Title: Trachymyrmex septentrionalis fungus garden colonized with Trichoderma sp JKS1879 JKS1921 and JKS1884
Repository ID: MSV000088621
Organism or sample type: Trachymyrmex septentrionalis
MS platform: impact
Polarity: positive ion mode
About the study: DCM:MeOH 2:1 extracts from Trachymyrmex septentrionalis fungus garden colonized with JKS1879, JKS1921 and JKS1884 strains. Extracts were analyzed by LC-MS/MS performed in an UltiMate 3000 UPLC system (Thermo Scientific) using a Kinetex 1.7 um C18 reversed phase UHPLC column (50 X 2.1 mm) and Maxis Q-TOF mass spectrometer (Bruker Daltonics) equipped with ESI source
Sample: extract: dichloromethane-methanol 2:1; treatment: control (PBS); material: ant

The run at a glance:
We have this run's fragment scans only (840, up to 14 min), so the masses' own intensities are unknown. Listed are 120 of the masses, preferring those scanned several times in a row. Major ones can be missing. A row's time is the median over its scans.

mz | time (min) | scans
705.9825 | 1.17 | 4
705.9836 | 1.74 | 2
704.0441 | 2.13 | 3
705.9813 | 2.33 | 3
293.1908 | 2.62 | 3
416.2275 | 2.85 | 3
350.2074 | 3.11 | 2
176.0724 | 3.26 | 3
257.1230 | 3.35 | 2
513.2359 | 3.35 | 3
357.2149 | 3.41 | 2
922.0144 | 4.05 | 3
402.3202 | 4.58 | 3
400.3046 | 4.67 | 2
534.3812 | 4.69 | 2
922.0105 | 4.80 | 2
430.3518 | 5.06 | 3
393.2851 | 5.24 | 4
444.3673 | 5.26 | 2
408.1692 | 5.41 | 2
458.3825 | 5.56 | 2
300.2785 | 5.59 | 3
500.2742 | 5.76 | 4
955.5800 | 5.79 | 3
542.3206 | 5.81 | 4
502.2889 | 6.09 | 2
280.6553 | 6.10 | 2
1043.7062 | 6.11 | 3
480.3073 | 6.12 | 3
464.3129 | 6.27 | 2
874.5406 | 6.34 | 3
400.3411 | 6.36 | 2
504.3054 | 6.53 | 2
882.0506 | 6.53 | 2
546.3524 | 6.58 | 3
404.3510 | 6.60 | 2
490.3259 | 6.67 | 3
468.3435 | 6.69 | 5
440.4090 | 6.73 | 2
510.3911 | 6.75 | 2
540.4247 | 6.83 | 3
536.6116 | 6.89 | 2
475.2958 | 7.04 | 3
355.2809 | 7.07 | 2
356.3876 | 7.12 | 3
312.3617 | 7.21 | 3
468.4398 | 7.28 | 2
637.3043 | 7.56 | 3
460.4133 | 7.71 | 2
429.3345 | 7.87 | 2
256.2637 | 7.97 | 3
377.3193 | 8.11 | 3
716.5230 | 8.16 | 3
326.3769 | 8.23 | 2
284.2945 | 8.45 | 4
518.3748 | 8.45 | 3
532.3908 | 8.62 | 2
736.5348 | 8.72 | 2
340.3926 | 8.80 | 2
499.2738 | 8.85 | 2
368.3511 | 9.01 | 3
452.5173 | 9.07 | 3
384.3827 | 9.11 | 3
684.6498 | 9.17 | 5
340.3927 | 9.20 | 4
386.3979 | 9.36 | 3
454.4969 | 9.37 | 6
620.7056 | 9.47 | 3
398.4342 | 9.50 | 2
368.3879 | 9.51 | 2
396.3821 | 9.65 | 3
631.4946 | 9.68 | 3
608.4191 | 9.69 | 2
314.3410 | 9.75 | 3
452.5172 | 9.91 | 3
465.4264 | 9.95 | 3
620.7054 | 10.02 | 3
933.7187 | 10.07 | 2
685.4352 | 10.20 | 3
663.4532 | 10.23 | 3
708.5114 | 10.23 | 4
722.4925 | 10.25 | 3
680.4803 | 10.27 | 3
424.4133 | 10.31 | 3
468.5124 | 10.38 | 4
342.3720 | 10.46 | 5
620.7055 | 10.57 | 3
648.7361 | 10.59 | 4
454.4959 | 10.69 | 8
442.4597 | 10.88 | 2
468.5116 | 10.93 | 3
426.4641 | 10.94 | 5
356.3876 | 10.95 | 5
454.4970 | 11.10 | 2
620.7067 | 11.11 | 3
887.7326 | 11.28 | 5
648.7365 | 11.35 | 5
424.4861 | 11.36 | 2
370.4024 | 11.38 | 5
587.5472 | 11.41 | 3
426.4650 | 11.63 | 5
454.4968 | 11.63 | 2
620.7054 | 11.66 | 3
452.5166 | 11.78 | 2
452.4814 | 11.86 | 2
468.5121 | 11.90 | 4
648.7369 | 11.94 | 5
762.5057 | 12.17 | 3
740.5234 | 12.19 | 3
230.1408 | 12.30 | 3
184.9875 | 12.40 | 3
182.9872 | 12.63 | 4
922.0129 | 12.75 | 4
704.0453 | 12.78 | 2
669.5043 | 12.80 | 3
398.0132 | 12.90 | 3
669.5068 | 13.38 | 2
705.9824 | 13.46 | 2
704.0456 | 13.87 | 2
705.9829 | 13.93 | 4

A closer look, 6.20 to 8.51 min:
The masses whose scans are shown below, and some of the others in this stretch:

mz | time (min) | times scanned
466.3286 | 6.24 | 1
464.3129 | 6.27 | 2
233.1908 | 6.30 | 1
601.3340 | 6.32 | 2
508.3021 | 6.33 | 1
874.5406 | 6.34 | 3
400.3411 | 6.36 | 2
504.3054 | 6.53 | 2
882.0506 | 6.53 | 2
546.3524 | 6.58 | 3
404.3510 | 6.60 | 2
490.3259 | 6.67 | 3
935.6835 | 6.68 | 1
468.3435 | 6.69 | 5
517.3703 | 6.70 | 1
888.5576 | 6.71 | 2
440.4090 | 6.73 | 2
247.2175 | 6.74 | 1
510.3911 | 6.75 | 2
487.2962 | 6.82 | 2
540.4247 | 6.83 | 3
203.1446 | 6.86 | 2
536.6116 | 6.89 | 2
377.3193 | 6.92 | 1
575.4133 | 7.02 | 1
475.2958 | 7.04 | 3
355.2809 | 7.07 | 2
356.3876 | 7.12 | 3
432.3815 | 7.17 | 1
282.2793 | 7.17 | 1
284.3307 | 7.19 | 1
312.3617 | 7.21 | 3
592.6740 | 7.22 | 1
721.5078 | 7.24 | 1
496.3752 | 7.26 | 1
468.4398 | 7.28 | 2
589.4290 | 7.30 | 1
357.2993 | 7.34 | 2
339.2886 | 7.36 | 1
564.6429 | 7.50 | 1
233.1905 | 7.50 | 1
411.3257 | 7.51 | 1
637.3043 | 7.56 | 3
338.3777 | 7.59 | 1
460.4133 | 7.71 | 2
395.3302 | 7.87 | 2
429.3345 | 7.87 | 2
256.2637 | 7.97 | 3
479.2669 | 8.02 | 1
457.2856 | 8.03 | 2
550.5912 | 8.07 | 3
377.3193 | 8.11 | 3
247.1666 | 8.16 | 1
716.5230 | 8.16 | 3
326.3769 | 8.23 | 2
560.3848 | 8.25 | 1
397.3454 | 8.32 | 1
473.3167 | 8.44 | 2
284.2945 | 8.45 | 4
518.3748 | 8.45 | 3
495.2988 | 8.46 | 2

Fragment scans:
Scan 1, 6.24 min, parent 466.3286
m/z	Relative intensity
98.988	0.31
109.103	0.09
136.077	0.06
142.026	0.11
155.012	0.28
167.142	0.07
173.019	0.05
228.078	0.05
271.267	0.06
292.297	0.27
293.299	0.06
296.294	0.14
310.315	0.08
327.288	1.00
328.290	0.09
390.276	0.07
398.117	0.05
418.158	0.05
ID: Small ions: 136.077 C8H10NO+. No formula scored well. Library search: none.

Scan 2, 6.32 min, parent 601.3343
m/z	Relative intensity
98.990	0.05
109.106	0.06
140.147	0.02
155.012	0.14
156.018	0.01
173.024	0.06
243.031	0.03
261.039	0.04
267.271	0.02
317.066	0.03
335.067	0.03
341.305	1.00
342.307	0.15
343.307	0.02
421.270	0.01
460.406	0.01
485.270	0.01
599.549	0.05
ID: Probably LPI 18:0, C27H53O12P, as [M+H]+. (p = 0.77).
Fragment ions:
- 261.039 C6H14O9P+
- 341.305 C21H41O3+

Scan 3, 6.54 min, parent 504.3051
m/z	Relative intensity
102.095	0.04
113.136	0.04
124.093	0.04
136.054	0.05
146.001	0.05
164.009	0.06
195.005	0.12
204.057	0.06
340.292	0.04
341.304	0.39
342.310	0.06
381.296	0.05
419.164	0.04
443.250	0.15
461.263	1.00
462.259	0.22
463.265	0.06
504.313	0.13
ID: Tentative: LPE 18:0 (C23H48NO7P, [M+Na]+).
Fragment ions:
- 146.001 C4H5NO3P+
- 164.009 C2H8NNaO4P+
- 341.304 C21H41O3+
- 461.263 C21H43NaO7P+
- 504.313 C23H48NNaO7P+ precursor

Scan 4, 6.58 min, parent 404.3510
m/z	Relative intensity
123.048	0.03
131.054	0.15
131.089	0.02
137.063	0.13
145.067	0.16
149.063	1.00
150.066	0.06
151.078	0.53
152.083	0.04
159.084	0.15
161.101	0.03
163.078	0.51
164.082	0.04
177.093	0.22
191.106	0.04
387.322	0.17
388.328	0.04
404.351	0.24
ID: Level 4: C26H46NO2+.
Fragment ions:
- 177.093 C11H13O2+
- 404.351 C26H46NO2+ precursor

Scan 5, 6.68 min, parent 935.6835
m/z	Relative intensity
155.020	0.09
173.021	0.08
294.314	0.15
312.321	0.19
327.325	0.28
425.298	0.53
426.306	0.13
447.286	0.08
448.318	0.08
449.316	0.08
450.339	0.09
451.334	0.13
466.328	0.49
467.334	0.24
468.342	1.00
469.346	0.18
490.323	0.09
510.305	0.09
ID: Probably LPE O-18:0, C23H50NO6P, as [2M+H]+. Another ion of the same compound would help confirm this. (p = 0.73)

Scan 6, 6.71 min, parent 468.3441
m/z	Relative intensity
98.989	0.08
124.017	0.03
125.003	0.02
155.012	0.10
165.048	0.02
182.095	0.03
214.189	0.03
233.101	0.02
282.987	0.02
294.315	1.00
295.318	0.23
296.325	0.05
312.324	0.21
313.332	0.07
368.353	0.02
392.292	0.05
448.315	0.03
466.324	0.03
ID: Elutes with scan 5, and the two masses fit one molecule, C23H50NO6P, as [2M+H]+ there and [M+H]+ here. Probably LPE O-18:0, C23H50NO6P, as [M+H]+. (p = 0.87).
Fragment ions:
- 294.315 C20H40N+
- 392.292 C20H43NO4P+

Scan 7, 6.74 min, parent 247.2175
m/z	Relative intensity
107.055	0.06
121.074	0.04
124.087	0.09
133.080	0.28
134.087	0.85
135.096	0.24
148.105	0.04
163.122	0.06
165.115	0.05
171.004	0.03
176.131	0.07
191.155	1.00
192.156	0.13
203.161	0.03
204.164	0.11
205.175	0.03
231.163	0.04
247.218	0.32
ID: Likely formula C16H26N2 ([M+H]+, ion C16H27N2+).

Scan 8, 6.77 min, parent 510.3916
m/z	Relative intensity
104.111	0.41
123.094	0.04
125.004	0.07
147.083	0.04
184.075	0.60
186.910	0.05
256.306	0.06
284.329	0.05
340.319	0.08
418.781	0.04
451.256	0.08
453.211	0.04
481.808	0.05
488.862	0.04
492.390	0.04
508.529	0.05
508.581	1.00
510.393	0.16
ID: Likely formula C26H56NO6P ([M+H]+, ion C26H57NO6P+).

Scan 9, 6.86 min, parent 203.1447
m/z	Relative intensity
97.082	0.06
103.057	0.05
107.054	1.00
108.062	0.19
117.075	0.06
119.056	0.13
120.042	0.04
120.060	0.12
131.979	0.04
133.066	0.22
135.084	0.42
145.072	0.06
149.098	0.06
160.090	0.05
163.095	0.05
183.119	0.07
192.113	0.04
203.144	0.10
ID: Likely formula C14H18O ([M+H]+, ion C14H19O+). Much of the strong signal is not assigned to this ion.

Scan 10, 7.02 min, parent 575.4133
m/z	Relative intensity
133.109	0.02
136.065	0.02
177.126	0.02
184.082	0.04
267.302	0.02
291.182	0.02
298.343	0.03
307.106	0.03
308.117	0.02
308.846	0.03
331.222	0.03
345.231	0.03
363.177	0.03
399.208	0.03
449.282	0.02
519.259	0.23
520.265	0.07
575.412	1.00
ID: Best ion formula, uncertain: C29H60NaO9+. Another ion of the same compound would help confirm this.

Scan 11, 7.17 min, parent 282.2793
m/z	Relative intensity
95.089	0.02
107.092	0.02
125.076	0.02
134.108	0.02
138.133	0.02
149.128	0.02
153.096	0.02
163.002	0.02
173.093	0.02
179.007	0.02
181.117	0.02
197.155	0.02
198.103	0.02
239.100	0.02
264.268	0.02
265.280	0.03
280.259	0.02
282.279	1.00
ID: Best ion formula, uncertain: C18H36NO+.

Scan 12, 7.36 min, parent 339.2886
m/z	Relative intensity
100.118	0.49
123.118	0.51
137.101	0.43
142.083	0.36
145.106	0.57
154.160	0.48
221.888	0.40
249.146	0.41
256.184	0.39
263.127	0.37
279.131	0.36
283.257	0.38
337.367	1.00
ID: Ion formula C21H39O3+; adduct and structure open. A better scan would help confirm this.

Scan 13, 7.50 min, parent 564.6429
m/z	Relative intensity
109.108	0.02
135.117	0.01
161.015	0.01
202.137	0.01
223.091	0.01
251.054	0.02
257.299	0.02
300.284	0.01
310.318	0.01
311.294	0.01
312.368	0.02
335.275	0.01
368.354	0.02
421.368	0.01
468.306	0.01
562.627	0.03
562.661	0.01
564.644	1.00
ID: Best ion formula, uncertain: C39H82N+.

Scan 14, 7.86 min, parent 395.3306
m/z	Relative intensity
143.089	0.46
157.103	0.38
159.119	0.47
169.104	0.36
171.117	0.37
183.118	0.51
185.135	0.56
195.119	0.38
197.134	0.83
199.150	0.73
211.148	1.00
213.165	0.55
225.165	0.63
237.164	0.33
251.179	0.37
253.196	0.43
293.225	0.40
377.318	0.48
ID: Ion formula C28H43O+; adduct and structure open. (p = 1.00).
Fragment ions:
- 157.103 C12H13+
- 171.117 C13H15+
- 183.118 C14H15+
- 185.135 C14H17+
- 195.119 C15H15+
- 197.134 C15H17+
- 199.150 C15H19+
- 211.148 C16H19+
- 213.165 C16H21+
- 225.165 C17H21+
- 237.164 C18H21+
- 253.196 C19H25+

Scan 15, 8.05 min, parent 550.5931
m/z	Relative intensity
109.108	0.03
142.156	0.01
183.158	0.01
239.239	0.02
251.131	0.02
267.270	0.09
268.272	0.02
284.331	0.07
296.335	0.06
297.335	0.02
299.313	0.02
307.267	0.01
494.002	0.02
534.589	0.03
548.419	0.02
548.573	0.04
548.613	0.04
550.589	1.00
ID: Ranked ion formulas (unconfirmed): C37H76NO+ 0.35. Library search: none.

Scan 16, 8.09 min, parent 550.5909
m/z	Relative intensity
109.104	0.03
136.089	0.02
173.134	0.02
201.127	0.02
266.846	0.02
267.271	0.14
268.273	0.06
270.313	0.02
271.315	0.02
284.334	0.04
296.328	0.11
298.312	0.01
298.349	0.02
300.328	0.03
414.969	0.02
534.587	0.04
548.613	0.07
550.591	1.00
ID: Best ion formula, uncertain: C37H76NO+.

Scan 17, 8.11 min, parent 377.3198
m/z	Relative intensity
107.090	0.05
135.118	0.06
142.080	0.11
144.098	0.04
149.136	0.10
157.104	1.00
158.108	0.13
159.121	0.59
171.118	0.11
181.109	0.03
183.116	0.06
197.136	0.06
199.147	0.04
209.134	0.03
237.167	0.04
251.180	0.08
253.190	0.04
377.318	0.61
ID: Small ions: 171.118 C13H15+, 135.118 C10H15+. No formula scored well. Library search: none.

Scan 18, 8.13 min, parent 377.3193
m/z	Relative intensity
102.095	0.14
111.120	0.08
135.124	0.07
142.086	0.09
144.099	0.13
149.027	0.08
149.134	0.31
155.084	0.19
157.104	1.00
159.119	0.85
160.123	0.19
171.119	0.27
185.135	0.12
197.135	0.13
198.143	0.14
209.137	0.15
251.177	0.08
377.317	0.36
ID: Best ion formula, uncertain: C28H41+. Another ion of the same compound would help confirm this. Much of the strong signal is not assigned to this ion.

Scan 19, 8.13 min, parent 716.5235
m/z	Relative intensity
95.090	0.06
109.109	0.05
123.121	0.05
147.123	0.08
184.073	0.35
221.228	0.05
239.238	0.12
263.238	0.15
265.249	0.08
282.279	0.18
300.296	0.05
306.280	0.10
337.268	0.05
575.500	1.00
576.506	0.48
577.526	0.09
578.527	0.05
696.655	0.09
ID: Ion formula C39H75NO8P+; adduct and structure open. (p = 1.00). Likely class: Glycerophospholipids.
Fragment ions:
- 184.073 C5H15NO4P+
- 221.228 C16H29+
- 239.238 C16H31O+
- 263.238 C18H31O+
- 282.279 C18H36NO+
- 306.280 C20H36NO+
- 577.526 C37H69O4+

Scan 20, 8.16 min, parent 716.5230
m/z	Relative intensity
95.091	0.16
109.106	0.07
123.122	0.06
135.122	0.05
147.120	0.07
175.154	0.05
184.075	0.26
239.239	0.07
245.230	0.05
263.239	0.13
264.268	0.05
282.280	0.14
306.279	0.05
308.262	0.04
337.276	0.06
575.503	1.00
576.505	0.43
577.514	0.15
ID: Ion formula C39H75NO8P+; adduct and structure open. (p = 1.00). Likely class: Glycerophospholipids.
Fragment ions:
- 184.075 C5H15NO4P+
- 239.239 C16H31O+
- 263.239 C18H31O+
- 264.268 C18H34N+
- 282.280 C18H36NO+
- 306.279 C20H36NO+
- 308.262 C19H34NO2+
- 337.276 C21H37O3+
- 575.503 C37H67O4+

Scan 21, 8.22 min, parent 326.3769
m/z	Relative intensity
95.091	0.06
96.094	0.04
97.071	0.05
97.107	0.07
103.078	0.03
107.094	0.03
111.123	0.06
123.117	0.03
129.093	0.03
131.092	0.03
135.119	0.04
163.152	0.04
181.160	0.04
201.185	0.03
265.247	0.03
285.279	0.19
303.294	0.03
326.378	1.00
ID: Best ion formula, uncertain: C22H48N+. A better scan would help confirm this.

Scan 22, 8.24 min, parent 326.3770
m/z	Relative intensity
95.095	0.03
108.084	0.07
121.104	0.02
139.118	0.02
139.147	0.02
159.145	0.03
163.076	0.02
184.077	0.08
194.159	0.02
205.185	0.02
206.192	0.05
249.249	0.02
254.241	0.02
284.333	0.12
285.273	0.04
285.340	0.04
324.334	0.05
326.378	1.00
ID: Best ion formula, uncertain: C22H48N+.

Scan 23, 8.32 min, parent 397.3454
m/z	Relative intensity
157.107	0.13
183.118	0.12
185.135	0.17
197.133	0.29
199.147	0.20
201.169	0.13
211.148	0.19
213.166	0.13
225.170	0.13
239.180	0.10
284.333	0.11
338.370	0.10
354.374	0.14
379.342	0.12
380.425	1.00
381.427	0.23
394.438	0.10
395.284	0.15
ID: Best ion formula, uncertain: C28H45O+. Much of the strong signal is not assigned to this ion.

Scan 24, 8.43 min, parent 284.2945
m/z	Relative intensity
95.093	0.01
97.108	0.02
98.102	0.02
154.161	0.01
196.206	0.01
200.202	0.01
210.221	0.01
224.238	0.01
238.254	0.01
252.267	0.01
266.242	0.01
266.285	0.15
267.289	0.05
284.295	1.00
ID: Likely formula C18H37NO ([M+H]+, ion C18H38NO+). (p = 0.97).
Fragment ions:
- 154.161 C10H20N+
- 196.206 C13H26N+
- 200.202 C12H26NO+
- 224.238 C15H30N+
- 238.254 C16H32N+
- 266.285 C18H36N+
- 284.295 C18H38NO+ precursor
Ranked candidates for C18H37NO [M+H]+:
- N-octadecylidenehydroxylamine, CCCCCCCCCCCCCCCCCC=NO 32%
- N-octadecan-2-ylidenehydroxylamine, CCCCCCCCCCCCCCCCC(C)=NO 13%
- not listed 55%

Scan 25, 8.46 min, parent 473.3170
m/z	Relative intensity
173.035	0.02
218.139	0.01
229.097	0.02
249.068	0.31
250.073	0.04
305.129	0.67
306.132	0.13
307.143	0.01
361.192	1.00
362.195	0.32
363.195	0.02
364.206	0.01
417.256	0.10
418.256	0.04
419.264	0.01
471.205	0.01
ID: Ranked ion formulas (unconfirmed): C31H41N2O2+ 0.11. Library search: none.

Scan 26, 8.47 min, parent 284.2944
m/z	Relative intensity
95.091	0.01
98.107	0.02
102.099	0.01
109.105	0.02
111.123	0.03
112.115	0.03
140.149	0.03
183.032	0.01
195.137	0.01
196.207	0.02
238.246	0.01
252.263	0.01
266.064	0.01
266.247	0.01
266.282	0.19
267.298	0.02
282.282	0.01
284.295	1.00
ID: Likely formula C18H37NO ([M+H]+, ion C18H38NO+).

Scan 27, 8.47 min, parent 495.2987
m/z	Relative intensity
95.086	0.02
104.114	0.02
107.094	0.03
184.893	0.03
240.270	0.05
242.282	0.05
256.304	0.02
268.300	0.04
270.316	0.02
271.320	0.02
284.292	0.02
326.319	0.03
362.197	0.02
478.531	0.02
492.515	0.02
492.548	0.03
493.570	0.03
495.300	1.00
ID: Best ion formula, uncertain: C33H39N2O2+. A better scan would help confirm this.

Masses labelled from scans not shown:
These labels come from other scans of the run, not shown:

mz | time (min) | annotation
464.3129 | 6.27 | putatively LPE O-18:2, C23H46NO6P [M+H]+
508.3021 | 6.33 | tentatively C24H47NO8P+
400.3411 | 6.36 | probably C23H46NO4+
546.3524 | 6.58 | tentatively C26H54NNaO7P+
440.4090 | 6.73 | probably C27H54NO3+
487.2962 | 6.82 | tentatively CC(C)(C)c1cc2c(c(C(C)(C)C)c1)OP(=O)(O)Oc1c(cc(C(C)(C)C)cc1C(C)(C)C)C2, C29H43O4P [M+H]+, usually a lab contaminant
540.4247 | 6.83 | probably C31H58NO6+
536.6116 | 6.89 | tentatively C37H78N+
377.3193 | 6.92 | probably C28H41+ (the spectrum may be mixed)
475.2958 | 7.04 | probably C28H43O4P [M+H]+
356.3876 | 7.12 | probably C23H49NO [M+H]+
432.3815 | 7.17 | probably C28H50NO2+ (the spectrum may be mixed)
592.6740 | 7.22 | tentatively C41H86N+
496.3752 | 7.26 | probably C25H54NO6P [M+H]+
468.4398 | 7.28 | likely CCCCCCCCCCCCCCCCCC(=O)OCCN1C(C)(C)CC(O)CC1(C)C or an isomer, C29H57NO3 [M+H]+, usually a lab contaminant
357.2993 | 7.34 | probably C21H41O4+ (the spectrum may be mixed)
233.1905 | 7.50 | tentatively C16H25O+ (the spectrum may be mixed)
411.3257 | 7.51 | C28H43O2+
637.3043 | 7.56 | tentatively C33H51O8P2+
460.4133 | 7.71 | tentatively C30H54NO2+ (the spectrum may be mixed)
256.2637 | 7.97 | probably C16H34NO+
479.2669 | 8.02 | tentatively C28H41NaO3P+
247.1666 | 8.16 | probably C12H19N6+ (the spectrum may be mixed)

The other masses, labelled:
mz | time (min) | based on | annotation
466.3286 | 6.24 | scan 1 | unknown
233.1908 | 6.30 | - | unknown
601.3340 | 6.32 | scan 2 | likely LPI 18:0, C27H53O12P [M+H]+
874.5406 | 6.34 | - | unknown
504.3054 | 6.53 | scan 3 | tentatively LPE 18:0 or an isomer, C23H48NO7P [M+Na]+
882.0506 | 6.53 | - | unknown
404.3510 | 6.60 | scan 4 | C26H46NO2+
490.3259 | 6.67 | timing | probably [M+Na]+ of the molecule that gives 468.3435 (likely LPE O-18:0)
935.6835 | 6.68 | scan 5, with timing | probably [2M+H]+ of the molecule that gives 468.3435 (likely LPE O-18:0)
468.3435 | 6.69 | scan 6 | likely LPE O-18:0, C23H50NO6P [M+H]+
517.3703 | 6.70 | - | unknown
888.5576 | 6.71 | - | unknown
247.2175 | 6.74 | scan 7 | probably C16H26N2 [M+H]+
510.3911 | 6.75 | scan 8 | probably C26H56NO6P [M+H]+
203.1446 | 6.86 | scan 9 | probably C14H18O [M+H]+ (the spectrum may be mixed)
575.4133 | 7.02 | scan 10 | tentatively C29H60NaO9+
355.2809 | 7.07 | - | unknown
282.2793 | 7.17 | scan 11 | tentatively C18H36NO+
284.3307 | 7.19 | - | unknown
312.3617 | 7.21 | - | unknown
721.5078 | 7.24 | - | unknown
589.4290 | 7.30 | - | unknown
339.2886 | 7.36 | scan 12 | probably C21H39O3+
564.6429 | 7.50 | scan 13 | tentatively C39H82N+
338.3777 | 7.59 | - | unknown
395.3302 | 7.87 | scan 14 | C28H43O+
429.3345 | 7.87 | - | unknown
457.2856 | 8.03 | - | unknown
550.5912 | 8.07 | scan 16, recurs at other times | tentatively C37H76NO+ (perhaps background, or a peak's tail)
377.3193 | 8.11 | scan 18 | tentatively C28H41+ (the spectrum may be mixed)
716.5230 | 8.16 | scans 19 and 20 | C39H75NO8P+
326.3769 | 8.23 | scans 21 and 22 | tentatively C22H48N+
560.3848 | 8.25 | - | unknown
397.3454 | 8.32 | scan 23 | tentatively C28H45O+ (the spectrum may be mixed)
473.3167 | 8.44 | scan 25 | unknown
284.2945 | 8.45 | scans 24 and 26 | probably C18H37NO [M+H]+
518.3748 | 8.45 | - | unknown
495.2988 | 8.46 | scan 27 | tentatively C33H39N2O2+

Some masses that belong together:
- At 6.69 min, 3 masses probably come from one molecule, likely LPE O-18:0 (C23H50NO6P): 468.3435 [M+H]+, 490.3259 [M+Na]+ and 935.6835 [2M+H]+.